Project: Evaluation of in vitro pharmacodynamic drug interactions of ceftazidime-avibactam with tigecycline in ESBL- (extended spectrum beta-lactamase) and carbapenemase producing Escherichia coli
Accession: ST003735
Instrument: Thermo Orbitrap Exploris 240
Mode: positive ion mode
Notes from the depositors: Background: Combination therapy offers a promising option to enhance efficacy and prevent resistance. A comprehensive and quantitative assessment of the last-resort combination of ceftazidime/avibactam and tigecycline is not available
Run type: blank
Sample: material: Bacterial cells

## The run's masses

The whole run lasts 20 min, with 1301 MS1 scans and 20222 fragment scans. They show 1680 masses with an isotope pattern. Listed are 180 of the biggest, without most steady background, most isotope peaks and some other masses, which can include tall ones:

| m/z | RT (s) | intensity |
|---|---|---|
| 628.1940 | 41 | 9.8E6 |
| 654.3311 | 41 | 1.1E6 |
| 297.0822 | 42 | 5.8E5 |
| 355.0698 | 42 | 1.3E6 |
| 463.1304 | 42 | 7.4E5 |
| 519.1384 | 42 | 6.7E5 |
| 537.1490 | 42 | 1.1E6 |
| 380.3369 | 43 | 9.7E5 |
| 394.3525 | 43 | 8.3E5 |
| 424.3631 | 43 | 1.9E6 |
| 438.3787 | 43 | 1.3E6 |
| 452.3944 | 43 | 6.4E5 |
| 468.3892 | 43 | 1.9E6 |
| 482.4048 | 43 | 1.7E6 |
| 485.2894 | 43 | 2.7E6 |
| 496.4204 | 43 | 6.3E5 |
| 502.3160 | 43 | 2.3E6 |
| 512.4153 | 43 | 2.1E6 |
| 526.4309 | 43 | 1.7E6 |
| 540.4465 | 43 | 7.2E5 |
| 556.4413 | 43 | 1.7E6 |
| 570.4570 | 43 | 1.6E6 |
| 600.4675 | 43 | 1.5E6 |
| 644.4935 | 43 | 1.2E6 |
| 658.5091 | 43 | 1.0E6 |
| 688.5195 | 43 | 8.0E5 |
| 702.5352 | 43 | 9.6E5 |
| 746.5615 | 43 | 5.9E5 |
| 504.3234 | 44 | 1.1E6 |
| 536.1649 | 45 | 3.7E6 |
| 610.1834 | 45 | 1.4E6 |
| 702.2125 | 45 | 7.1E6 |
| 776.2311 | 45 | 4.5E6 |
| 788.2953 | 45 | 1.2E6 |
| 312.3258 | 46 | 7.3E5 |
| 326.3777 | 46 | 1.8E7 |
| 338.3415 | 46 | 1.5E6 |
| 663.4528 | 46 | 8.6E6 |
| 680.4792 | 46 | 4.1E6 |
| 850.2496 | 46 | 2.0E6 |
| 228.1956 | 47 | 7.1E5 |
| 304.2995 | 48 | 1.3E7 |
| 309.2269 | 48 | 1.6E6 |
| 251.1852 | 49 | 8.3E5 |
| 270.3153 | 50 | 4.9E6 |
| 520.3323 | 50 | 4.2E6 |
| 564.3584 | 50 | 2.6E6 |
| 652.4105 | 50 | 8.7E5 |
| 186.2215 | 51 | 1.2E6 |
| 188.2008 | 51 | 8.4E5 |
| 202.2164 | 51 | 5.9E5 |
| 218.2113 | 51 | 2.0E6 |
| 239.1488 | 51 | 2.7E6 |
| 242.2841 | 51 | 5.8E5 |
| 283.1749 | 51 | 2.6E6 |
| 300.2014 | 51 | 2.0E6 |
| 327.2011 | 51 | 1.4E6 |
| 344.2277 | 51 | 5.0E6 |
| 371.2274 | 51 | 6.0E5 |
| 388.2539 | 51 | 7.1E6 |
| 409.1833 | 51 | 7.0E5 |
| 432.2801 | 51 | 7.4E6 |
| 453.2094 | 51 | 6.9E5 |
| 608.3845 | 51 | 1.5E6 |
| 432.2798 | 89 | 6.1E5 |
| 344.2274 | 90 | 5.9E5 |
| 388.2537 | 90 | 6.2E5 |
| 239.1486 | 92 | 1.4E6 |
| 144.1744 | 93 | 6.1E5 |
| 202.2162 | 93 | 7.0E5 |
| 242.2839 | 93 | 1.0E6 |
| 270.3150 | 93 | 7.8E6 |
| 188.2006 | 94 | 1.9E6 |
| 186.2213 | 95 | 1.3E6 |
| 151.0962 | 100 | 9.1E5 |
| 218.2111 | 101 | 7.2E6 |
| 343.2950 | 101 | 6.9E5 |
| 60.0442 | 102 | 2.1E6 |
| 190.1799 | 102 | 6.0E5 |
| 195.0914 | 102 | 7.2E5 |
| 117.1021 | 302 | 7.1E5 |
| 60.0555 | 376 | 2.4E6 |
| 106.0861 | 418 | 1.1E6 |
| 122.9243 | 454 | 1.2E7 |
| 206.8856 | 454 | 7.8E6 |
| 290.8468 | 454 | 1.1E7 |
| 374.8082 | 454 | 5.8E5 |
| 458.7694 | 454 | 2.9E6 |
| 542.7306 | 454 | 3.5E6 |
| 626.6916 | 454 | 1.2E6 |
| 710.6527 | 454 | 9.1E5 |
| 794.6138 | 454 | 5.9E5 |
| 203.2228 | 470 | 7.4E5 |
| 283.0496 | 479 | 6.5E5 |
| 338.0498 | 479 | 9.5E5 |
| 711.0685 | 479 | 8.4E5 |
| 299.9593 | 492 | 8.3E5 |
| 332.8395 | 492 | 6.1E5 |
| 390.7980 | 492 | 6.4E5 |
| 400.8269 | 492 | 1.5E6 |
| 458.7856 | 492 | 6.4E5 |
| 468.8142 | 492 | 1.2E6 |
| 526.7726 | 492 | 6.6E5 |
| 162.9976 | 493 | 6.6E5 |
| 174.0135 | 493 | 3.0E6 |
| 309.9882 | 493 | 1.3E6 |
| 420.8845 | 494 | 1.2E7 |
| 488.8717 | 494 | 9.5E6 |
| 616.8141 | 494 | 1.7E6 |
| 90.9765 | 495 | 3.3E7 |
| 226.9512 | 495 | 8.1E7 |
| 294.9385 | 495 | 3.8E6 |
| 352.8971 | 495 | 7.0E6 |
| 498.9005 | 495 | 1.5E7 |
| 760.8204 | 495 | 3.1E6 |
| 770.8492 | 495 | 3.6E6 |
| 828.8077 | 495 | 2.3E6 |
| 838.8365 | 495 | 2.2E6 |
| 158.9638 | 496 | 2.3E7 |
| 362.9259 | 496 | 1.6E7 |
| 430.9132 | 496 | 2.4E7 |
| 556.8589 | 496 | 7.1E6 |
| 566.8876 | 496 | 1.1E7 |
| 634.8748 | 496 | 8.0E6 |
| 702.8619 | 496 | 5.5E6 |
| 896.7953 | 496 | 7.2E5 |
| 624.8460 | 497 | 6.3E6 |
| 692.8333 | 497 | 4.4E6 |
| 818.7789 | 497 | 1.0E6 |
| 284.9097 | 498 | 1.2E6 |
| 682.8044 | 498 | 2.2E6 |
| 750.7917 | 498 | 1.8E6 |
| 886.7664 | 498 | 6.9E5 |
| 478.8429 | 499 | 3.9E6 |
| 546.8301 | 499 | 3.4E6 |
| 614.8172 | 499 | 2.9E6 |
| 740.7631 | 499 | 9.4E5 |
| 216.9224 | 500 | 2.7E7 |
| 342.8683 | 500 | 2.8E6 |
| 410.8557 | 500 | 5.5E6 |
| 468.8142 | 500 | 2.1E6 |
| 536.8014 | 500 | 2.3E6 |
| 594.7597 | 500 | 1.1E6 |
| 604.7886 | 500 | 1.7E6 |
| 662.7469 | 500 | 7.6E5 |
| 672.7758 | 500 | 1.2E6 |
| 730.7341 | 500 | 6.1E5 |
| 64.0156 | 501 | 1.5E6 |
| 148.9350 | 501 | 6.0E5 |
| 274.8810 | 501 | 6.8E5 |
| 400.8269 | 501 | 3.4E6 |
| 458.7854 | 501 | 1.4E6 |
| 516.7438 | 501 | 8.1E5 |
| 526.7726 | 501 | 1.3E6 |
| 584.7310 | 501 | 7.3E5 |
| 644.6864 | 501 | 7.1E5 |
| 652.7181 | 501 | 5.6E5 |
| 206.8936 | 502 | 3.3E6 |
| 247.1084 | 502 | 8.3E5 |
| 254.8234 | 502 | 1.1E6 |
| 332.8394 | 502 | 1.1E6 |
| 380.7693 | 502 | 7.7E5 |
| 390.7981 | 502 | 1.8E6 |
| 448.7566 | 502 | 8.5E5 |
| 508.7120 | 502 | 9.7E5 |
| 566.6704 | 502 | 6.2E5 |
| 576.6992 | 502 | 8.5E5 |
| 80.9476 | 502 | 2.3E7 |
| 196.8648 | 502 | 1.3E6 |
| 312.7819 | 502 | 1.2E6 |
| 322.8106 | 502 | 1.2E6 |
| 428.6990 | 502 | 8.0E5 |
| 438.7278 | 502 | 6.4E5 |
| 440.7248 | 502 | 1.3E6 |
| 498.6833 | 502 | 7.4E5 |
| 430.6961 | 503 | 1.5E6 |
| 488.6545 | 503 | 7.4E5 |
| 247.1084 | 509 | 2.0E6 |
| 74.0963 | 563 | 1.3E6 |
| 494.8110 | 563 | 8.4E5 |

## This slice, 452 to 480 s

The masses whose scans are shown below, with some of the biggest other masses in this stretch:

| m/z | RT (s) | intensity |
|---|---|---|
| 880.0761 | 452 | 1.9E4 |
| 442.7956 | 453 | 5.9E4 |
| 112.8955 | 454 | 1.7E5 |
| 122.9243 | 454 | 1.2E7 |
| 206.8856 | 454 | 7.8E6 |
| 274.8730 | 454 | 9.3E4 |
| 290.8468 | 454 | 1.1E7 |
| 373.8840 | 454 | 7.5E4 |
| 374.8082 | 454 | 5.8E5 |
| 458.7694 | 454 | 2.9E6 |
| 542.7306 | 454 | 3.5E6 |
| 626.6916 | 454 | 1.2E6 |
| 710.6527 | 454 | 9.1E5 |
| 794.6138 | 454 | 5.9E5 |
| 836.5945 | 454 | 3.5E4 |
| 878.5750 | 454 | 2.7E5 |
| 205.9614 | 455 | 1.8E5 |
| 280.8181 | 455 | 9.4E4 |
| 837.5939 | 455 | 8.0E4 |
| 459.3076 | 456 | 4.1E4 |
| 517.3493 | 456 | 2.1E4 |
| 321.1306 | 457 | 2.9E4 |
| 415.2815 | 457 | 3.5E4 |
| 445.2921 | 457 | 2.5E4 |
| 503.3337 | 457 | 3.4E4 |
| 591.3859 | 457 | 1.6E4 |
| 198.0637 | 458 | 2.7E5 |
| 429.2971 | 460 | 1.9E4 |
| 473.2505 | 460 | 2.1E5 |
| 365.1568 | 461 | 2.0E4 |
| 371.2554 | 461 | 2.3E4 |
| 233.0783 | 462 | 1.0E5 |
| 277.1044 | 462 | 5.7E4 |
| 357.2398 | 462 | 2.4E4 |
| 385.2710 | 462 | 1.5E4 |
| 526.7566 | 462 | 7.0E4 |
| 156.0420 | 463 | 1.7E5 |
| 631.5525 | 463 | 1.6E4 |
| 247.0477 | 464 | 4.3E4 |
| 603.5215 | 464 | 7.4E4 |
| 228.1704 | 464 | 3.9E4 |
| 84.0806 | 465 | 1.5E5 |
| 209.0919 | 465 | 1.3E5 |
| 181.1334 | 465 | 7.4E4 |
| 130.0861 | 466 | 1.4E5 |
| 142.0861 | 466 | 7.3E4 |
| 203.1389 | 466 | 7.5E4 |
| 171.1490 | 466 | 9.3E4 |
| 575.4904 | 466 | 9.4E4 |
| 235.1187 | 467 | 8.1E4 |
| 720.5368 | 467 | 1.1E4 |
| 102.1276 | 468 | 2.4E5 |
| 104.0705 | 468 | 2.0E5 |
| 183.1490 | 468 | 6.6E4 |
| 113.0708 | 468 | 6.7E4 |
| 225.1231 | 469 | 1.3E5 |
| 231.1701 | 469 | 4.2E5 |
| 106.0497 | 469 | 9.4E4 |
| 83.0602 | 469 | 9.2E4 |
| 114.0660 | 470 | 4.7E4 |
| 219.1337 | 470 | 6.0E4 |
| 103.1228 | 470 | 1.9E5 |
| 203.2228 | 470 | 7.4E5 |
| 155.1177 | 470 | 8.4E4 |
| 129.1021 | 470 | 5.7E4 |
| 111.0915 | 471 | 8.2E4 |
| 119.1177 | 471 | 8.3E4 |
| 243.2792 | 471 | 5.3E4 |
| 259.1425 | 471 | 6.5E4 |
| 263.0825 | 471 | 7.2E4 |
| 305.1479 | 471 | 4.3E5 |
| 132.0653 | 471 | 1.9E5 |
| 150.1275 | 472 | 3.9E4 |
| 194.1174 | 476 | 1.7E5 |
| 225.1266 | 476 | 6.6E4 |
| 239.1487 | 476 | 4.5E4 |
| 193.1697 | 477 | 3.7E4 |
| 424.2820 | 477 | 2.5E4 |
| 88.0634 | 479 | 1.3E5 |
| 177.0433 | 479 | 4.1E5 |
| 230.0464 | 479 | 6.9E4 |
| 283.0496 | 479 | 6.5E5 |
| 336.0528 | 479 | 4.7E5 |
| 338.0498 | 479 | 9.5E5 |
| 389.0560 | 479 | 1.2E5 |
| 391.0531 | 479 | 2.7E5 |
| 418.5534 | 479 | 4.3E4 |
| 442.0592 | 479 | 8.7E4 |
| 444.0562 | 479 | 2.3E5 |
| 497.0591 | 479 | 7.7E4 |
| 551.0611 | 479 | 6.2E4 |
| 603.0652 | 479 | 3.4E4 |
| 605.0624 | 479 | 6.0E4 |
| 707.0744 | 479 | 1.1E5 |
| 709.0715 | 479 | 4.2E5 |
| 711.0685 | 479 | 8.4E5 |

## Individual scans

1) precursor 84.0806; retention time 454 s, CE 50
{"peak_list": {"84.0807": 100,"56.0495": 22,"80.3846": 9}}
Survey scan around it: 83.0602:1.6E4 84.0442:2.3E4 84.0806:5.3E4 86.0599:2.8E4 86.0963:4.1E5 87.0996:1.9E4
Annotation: The ion is C5H10N+. A better scan would help confirm this. Confidence 0.98.
Chance of each structure for C5H9N [M+H]+: Pentanenitrile, CCCCC#N, p=0.27 | 2-Methylbutyronitrile, CCC(C)C#N, p=0.06 | something else, p=0.67

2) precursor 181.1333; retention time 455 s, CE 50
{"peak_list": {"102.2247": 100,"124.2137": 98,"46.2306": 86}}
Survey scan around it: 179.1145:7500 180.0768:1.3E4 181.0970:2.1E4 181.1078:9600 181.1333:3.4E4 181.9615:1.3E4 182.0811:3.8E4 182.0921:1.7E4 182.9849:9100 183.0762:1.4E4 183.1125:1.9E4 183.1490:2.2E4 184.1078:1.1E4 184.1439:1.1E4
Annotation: The ion is C10H17N2O+. A better scan would help confirm this. Some main peaks are unassigned, so the spectrum may be mixed.

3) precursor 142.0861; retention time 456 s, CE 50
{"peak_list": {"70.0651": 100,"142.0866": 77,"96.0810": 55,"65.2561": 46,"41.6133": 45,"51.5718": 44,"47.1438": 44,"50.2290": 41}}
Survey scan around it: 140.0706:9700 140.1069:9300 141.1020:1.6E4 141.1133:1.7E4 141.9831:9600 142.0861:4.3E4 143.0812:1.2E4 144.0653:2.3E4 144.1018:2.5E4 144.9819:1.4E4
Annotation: The ion is C7H12NO2+.

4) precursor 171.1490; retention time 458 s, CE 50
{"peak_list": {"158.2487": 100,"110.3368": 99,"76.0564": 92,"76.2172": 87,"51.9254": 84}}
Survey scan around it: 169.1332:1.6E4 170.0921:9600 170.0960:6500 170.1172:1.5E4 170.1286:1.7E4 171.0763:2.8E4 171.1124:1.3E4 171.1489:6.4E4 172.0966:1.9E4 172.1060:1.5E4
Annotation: Tentative composition C9H19N2O+. A better scan would help confirm this. Some main peaks are unassigned, so the spectrum may be mixed.

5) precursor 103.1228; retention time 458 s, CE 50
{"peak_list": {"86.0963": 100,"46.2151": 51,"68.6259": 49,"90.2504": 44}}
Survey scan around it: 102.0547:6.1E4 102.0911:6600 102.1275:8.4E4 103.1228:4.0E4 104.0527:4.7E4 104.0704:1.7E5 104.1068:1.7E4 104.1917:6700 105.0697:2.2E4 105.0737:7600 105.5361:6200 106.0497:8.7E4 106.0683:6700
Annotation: The ion is C5H15N2+. A better scan would help confirm this.

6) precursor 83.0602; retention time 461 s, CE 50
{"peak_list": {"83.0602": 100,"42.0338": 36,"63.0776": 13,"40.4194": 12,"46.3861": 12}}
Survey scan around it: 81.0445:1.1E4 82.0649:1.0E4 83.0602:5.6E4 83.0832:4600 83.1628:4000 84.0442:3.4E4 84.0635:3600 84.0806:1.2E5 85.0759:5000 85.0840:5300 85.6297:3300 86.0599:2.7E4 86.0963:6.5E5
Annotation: The ion is C4H7N2+. A better scan would help confirm this.

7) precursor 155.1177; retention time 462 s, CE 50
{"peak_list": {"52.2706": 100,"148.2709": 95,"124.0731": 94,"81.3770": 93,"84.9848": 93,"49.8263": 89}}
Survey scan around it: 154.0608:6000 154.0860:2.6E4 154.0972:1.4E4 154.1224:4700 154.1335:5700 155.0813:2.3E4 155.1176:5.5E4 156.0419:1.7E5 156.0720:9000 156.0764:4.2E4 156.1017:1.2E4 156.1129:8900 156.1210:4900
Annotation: The ion is C8H15N2O+. A better scan would help confirm this. Some main peaks are unassigned, so the spectrum may be mixed.

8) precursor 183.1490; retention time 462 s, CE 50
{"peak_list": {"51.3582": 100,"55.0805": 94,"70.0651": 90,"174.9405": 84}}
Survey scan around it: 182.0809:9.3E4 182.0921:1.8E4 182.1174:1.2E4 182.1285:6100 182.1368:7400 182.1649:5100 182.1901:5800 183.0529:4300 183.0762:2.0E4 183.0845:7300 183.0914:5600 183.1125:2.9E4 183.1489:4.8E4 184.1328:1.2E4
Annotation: Tentative composition C10H19N2O+. May be an in-source fragment. Some main peaks are unassigned, so the spectrum may be mixed. The spectrum may be mixed.

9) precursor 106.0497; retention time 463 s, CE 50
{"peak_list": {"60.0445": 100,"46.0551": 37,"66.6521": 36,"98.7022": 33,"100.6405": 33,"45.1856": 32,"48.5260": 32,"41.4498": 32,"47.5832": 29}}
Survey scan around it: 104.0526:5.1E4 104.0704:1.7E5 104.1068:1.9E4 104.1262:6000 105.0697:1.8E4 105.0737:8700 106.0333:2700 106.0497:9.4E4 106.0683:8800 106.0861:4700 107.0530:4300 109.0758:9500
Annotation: The ion is C3H8NO3+. A better scan would help confirm this. Some main peaks are unassigned, so the spectrum may be mixed.

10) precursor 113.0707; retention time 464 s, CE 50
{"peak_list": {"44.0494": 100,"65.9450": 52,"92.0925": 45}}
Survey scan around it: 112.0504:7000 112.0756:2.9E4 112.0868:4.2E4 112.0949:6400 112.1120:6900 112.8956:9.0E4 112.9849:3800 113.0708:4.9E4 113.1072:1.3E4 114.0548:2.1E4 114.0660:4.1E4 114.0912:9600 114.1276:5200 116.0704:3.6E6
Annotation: Tentative composition C5H9N2O+. Confidence 0.85. The spectrum may be mixed.

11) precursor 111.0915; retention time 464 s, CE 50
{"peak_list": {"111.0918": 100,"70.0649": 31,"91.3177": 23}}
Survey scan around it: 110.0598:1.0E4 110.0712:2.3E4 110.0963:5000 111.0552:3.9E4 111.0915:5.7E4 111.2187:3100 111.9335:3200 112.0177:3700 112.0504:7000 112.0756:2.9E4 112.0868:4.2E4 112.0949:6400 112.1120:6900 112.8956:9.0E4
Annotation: The ion is C6H11N2+. Another ion of the same compound would help confirm this. Confidence 0.97.

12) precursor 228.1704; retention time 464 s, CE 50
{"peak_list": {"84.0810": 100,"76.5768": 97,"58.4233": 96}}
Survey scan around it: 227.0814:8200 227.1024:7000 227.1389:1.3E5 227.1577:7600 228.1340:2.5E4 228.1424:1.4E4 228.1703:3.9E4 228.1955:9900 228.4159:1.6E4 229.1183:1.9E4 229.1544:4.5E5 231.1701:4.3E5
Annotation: The ion is C11H22N3O2+. A better scan would help confirm this. The spectrum may be mixed.

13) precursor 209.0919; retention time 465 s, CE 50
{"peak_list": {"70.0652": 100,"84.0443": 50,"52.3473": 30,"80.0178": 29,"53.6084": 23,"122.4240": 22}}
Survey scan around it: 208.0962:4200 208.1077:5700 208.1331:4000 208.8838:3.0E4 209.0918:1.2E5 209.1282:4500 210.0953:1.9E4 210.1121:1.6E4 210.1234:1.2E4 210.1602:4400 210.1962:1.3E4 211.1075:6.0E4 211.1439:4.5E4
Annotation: The ion is C10H13N2O3+. Confidence 0.93. Class: Carboxylic acids and derivatives.

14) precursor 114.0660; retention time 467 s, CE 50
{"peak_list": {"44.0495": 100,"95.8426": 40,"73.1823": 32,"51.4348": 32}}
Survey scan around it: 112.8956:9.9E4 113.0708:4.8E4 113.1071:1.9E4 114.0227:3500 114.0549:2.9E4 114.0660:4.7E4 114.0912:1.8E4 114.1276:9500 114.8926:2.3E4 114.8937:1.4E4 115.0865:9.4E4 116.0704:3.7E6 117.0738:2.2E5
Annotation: Tentative composition C4H8N3O+. A better scan would help confirm this. Some main peaks are unassigned, so the spectrum may be mixed. The spectrum may be mixed.

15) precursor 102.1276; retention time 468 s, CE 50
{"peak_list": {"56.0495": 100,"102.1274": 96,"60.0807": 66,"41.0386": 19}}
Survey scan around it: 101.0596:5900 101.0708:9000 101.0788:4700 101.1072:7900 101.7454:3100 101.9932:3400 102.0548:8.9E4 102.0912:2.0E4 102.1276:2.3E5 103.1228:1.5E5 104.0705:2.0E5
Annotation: The ion is C6H16N+.

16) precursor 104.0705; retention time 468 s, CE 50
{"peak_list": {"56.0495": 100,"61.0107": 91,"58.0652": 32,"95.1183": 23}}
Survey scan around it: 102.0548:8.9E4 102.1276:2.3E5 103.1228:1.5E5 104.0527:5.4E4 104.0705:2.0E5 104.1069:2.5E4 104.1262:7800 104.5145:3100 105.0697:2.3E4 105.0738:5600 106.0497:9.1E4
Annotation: Ion C4H10NO2+, likely [M+H]+ of C4H9NO2; structure open. Confidence 0.84.
Chance of each structure for C4H9NO2 [M+H]+: (3-aminooxetan-3-yl)methanol, NC1(CO)COC1, p=0.11 | something else, p=0.89

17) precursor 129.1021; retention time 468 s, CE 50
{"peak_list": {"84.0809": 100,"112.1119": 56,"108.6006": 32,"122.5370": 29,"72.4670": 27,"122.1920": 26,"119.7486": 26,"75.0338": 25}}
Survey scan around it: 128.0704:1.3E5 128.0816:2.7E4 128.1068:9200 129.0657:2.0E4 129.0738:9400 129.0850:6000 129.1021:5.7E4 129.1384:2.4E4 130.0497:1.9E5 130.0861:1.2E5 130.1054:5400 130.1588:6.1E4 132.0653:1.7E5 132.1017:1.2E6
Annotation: Ion C6H13N2O+, likely [M+H]+ of C6H12N2O; structure open. Some main peaks are unassigned, so the spectrum may be mixed. The spectrum may be mixed.

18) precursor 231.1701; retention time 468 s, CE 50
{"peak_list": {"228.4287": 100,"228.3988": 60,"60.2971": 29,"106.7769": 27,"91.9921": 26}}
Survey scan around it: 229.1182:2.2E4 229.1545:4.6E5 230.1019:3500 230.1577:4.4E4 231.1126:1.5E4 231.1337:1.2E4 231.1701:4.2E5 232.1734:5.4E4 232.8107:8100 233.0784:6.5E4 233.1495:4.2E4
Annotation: The ion is C11H23N2O3+. A better scan would help confirm this. Some main peaks are unassigned, so the spectrum may be mixed.

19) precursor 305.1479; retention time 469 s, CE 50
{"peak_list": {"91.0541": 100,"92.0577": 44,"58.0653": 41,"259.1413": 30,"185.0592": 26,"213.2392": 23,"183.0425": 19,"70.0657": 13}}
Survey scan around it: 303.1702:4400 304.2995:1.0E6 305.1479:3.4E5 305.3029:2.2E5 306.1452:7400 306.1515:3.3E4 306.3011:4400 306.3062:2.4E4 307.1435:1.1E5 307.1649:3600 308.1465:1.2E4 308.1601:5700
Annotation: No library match. No confident formula.

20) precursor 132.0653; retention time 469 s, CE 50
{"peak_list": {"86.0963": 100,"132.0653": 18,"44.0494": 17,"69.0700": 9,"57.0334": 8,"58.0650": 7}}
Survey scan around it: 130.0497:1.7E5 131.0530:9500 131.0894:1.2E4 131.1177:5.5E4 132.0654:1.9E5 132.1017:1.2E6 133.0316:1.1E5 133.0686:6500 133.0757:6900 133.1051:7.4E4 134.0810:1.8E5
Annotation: The ion is C5H10NO3+. Some main peaks are unassigned, so the spectrum may be mixed. The spectrum may be mixed.

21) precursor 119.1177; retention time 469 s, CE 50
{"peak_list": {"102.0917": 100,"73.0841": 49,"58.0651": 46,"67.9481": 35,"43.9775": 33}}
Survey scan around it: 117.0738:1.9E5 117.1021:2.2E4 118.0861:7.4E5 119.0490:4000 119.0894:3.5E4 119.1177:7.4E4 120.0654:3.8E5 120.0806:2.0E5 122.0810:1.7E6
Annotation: Ion C5H15N2O+, likely [M+H]+ of C5H14N2O; structure open. Confidence 0.89.
Chance of each structure for C5H14N2O [M+H]+: 1-[aminomethyl(methyl)amino]propan-2-ol, CC(O)CN(C)CN, p=0.18 | 2-[aminomethyl(ethyl)amino]ethanol, CCN(CN)CCO, p=0.07 | 1-(2-aminoethylamino)propan-2-ol, CC(O)CNCCN, p=0.06 | something else, p=0.69

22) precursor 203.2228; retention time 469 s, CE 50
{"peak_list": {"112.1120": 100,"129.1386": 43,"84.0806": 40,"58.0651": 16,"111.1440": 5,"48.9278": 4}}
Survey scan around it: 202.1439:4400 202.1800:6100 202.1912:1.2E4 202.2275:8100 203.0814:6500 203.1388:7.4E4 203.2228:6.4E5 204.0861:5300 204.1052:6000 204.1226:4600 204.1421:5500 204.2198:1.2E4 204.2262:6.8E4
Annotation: [M+H]+ of C10H26N4, probably Spermine, NCCCNCCCCNCCCN. Some main peaks are unassigned, so the spectrum may be mixed.

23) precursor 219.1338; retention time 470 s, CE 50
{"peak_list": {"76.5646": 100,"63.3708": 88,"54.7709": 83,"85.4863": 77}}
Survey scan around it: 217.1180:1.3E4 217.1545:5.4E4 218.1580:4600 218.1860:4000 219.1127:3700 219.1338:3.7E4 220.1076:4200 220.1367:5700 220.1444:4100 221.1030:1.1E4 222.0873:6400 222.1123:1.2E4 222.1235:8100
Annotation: The ion is C9H19N2O4+. A better scan would help confirm this. Some main peaks are unassigned, so the spectrum may be mixed.

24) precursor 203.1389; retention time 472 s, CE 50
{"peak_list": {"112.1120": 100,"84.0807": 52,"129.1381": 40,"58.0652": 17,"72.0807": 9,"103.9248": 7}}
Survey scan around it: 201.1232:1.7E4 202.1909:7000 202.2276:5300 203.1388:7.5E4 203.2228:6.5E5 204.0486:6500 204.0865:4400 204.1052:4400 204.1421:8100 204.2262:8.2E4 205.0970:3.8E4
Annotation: Ion C9H19N2O3+, likely [M+H]+ of C9H18N2O3; structure open. Confidence 0.73. The spectrum may be mixed.

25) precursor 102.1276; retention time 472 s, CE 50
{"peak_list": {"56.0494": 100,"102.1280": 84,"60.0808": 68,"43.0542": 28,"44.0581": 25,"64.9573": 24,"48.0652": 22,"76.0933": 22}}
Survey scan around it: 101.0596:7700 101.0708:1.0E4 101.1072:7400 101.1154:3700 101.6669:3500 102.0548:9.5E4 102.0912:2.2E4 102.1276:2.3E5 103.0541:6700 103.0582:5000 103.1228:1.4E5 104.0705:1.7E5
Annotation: The ion is C6H16N+.

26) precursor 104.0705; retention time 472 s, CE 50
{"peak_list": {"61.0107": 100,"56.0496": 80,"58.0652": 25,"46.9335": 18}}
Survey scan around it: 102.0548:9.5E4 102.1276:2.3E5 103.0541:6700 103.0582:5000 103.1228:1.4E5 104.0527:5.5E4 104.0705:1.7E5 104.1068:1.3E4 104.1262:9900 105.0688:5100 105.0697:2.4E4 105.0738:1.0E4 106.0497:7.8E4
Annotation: The ion is C4H10NO2+. A better scan would help confirm this.

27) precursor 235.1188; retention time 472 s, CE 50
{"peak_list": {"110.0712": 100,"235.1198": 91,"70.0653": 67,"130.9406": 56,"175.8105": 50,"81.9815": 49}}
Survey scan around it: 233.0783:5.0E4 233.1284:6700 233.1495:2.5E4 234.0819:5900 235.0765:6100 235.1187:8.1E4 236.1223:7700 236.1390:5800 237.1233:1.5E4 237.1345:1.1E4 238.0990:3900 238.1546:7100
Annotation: Tentatively Cyclo(his-pro), O=C1C(Cc2cnc[nH]2)N=C(O)C2CCCN12 or a related isomer (C11H14N4O2, [M+H]+). Confidence 0.64. Class: Carboxylic acids and derivatives.
Chance of each structure for C11H14N4O2 [M+H]+: Cyclo(his-pro), O=C1C(Cc2cnc[nH]2)N=C(O)C2CCCN12, p=0.32 | something else, p=0.68

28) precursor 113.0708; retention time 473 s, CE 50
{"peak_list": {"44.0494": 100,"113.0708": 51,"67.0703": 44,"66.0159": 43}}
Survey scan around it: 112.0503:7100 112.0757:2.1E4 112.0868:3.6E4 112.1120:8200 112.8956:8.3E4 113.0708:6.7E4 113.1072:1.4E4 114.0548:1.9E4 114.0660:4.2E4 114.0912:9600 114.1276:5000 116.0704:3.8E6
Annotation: Tentative composition C5H9N2O+. Confidence 0.85. The spectrum may be mixed.

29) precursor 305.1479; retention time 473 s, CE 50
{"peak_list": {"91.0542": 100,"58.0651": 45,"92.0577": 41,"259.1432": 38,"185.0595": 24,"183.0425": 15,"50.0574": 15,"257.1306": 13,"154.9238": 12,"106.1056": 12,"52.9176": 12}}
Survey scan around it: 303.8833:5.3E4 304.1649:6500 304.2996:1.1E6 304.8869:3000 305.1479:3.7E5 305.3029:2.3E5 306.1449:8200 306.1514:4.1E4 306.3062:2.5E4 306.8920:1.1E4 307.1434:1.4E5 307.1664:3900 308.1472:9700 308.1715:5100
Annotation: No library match. No confident formula. Losses from the precursor: CH2O2 to 259.1432.

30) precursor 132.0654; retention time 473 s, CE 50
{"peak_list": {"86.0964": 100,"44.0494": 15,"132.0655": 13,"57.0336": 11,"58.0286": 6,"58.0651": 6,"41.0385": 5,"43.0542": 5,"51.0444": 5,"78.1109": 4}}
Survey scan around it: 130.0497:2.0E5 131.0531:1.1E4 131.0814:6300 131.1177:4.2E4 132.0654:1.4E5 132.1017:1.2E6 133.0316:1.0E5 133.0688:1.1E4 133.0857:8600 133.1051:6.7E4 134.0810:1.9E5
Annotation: The ion is C5H10NO3+. Some main peaks are unassigned, so the spectrum may be mixed. The spectrum may be mixed.

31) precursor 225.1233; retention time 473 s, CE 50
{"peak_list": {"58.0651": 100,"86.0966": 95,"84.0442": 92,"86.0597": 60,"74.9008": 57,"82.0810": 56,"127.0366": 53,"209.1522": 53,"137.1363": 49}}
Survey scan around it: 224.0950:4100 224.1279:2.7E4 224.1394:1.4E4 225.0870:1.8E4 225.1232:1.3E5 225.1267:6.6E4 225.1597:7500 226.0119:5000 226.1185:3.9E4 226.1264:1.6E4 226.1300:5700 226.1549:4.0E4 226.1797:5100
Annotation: The ion is C11H17N2O3+. A better scan would help confirm this. Confidence 0.97.

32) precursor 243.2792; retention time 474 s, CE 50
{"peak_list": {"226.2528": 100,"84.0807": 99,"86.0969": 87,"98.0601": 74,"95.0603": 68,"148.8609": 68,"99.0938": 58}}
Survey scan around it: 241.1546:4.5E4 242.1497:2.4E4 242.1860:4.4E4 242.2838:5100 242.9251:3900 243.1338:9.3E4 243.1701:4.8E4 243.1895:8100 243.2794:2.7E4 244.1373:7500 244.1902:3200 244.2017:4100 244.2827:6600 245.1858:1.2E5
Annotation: Tentative composition C15H35N2+. Confidence 0.83. The spectrum may be mixed.

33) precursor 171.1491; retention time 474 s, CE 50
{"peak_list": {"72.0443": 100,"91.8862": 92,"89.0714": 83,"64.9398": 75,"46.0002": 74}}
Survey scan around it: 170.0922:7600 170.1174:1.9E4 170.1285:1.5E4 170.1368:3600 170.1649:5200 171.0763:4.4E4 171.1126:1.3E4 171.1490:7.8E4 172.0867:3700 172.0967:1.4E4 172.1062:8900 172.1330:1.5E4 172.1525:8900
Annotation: Tentative composition C9H19N2O+. Some main peaks are unassigned, so the spectrum may be mixed.

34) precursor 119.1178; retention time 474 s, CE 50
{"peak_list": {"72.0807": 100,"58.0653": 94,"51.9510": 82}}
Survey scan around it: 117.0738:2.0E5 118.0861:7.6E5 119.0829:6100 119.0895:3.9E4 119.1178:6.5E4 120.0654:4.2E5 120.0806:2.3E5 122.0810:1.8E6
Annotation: Ion C5H15N2O+, likely [M+H]+ of C5H14N2O; structure open. Confidence 0.89. Class: Organonitrogen compounds.

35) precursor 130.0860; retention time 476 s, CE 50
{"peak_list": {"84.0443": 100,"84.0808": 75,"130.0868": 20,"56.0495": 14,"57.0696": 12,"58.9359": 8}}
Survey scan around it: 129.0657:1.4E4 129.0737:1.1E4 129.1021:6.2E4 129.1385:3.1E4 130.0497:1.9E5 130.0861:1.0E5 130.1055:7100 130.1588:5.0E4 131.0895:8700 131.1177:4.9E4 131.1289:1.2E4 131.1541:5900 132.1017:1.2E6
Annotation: [M+H]+ of C6H11NO2; best candidate, uncertain: Pipecolic acid, O=C(O)C1CCCCN1. Confidence 0.69. Class: Carboxylic acids and derivatives. The spectrum may be mixed.
Chance of each structure for C6H11NO2 [M+H]+: Pipecolic acid, O=C(O)C1CCCCN1, p=0.69 | something else, p=0.31

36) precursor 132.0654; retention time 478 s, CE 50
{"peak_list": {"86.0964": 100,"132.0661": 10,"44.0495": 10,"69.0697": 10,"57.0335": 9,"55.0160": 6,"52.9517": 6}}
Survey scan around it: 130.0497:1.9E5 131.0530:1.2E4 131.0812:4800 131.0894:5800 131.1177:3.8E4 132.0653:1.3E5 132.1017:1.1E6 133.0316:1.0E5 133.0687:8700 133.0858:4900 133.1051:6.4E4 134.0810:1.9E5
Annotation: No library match. No confident formula. The spectrum may be mixed.

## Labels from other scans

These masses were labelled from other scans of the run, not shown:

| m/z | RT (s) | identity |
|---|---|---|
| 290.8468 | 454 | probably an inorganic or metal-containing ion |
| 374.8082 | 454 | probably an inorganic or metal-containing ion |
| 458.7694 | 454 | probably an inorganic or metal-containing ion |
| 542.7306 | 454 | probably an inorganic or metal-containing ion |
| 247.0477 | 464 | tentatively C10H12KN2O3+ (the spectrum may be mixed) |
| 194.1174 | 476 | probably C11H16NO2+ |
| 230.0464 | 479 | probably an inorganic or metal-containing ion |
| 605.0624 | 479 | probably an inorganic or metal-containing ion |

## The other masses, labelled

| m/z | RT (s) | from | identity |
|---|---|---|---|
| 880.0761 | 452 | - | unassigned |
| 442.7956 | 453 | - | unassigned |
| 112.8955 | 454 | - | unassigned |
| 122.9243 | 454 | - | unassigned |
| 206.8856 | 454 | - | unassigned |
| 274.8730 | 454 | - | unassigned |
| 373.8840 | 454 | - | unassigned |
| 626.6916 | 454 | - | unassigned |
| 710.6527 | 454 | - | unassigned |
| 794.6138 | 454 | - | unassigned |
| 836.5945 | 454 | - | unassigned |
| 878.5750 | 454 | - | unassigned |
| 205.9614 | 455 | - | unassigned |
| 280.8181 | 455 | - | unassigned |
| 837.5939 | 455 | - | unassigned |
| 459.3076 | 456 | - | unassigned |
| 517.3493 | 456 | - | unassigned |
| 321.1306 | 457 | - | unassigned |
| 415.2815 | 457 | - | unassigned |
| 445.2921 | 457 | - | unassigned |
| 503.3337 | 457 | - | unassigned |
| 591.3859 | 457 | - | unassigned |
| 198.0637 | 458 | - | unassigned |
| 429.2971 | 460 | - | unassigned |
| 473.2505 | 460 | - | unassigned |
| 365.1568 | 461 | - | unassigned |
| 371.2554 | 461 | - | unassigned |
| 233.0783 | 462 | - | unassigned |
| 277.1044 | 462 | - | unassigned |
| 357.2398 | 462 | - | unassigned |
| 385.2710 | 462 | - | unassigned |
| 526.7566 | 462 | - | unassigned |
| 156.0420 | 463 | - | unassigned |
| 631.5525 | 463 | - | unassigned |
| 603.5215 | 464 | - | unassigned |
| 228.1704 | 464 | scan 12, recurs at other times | probably C11H22N3O2+ (the spectrum may be mixed) (perhaps background, or a peak's tail) |
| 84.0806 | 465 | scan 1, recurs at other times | probably C5H10N+ (perhaps background, or a peak's tail) |
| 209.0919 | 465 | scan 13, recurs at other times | C10H13N2O3+ (perhaps background, or a peak's tail) |
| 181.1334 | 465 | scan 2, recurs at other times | probably C10H17N2O+ (the spectrum may be mixed) (perhaps background, or a peak's tail) |
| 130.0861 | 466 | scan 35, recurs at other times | tentatively Pipecolic acid, C6H11NO2 [M+H]+ (the spectrum may be mixed) (perhaps background, or a peak's tail) |
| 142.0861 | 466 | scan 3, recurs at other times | probably C7H12NO2+ (perhaps background, or a peak's tail) |
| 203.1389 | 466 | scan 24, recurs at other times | probably C9H18N2O3 [M+H]+ (the spectrum may be mixed) (perhaps background, or a peak's tail) |
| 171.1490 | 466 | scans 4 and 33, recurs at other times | tentatively C9H19N2O+ (the spectrum may be mixed) (perhaps background, or a peak's tail) |
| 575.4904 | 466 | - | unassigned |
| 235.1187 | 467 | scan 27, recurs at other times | tentatively Cyclo(his-pro) or an isomer, C11H14N4O2 [M+H]+ (perhaps background, or a peak's tail) |
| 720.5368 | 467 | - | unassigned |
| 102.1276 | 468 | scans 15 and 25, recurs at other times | probably C6H16N+ (perhaps background, or a peak's tail) |
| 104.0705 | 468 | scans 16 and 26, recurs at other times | probably C4H9NO2 [M+H]+ (perhaps background, or a peak's tail) |
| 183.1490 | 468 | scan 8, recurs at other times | tentatively C10H19N2O+ (the spectrum may be mixed) (perhaps background, or a peak's tail) |
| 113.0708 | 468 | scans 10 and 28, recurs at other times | tentatively C5H9N2O+ (the spectrum may be mixed) (perhaps background, or a peak's tail) |
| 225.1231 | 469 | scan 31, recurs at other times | probably C11H17N2O3+ (perhaps background, or a peak's tail) |
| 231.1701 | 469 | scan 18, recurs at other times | probably C11H23N2O3+ (the spectrum may be mixed) (perhaps background, or a peak's tail) |
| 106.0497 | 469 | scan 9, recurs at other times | probably C3H8NO3+ (the spectrum may be mixed) (perhaps background, or a peak's tail) |
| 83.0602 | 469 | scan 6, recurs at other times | probably C4H7N2+ (perhaps background, or a peak's tail) |
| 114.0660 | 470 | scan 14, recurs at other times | tentatively C4H8N3O+ (the spectrum may be mixed) (perhaps background, or a peak's tail) |
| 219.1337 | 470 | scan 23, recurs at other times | probably C9H19N2O4+ (the spectrum may be mixed) (perhaps background, or a peak's tail) |
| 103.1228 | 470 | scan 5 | probably C5H15N2+ |
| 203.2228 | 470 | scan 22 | likely Spermine, C10H26N4 [M+H]+ (the spectrum may be mixed) |
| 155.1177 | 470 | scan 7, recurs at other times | probably C8H15N2O+ (the spectrum may be mixed) (perhaps background, or a peak's tail) |
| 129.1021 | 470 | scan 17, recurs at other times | probably C6H12N2O [M+H]+ (the spectrum may be mixed) (perhaps background, or a peak's tail) |
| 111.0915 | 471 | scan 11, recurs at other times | probably C6H11N2+ (perhaps background, or a peak's tail) |
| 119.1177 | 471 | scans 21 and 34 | probably C5H14N2O [M+H]+ |
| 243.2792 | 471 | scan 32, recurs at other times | tentatively C15H35N2+ (the spectrum may be mixed) (perhaps background, or a peak's tail) |
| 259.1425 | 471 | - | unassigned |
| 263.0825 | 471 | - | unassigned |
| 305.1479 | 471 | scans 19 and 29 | unassigned |
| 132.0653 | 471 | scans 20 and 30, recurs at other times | probably C5H10NO3+ (the spectrum may be mixed) (perhaps background, or a peak's tail) |
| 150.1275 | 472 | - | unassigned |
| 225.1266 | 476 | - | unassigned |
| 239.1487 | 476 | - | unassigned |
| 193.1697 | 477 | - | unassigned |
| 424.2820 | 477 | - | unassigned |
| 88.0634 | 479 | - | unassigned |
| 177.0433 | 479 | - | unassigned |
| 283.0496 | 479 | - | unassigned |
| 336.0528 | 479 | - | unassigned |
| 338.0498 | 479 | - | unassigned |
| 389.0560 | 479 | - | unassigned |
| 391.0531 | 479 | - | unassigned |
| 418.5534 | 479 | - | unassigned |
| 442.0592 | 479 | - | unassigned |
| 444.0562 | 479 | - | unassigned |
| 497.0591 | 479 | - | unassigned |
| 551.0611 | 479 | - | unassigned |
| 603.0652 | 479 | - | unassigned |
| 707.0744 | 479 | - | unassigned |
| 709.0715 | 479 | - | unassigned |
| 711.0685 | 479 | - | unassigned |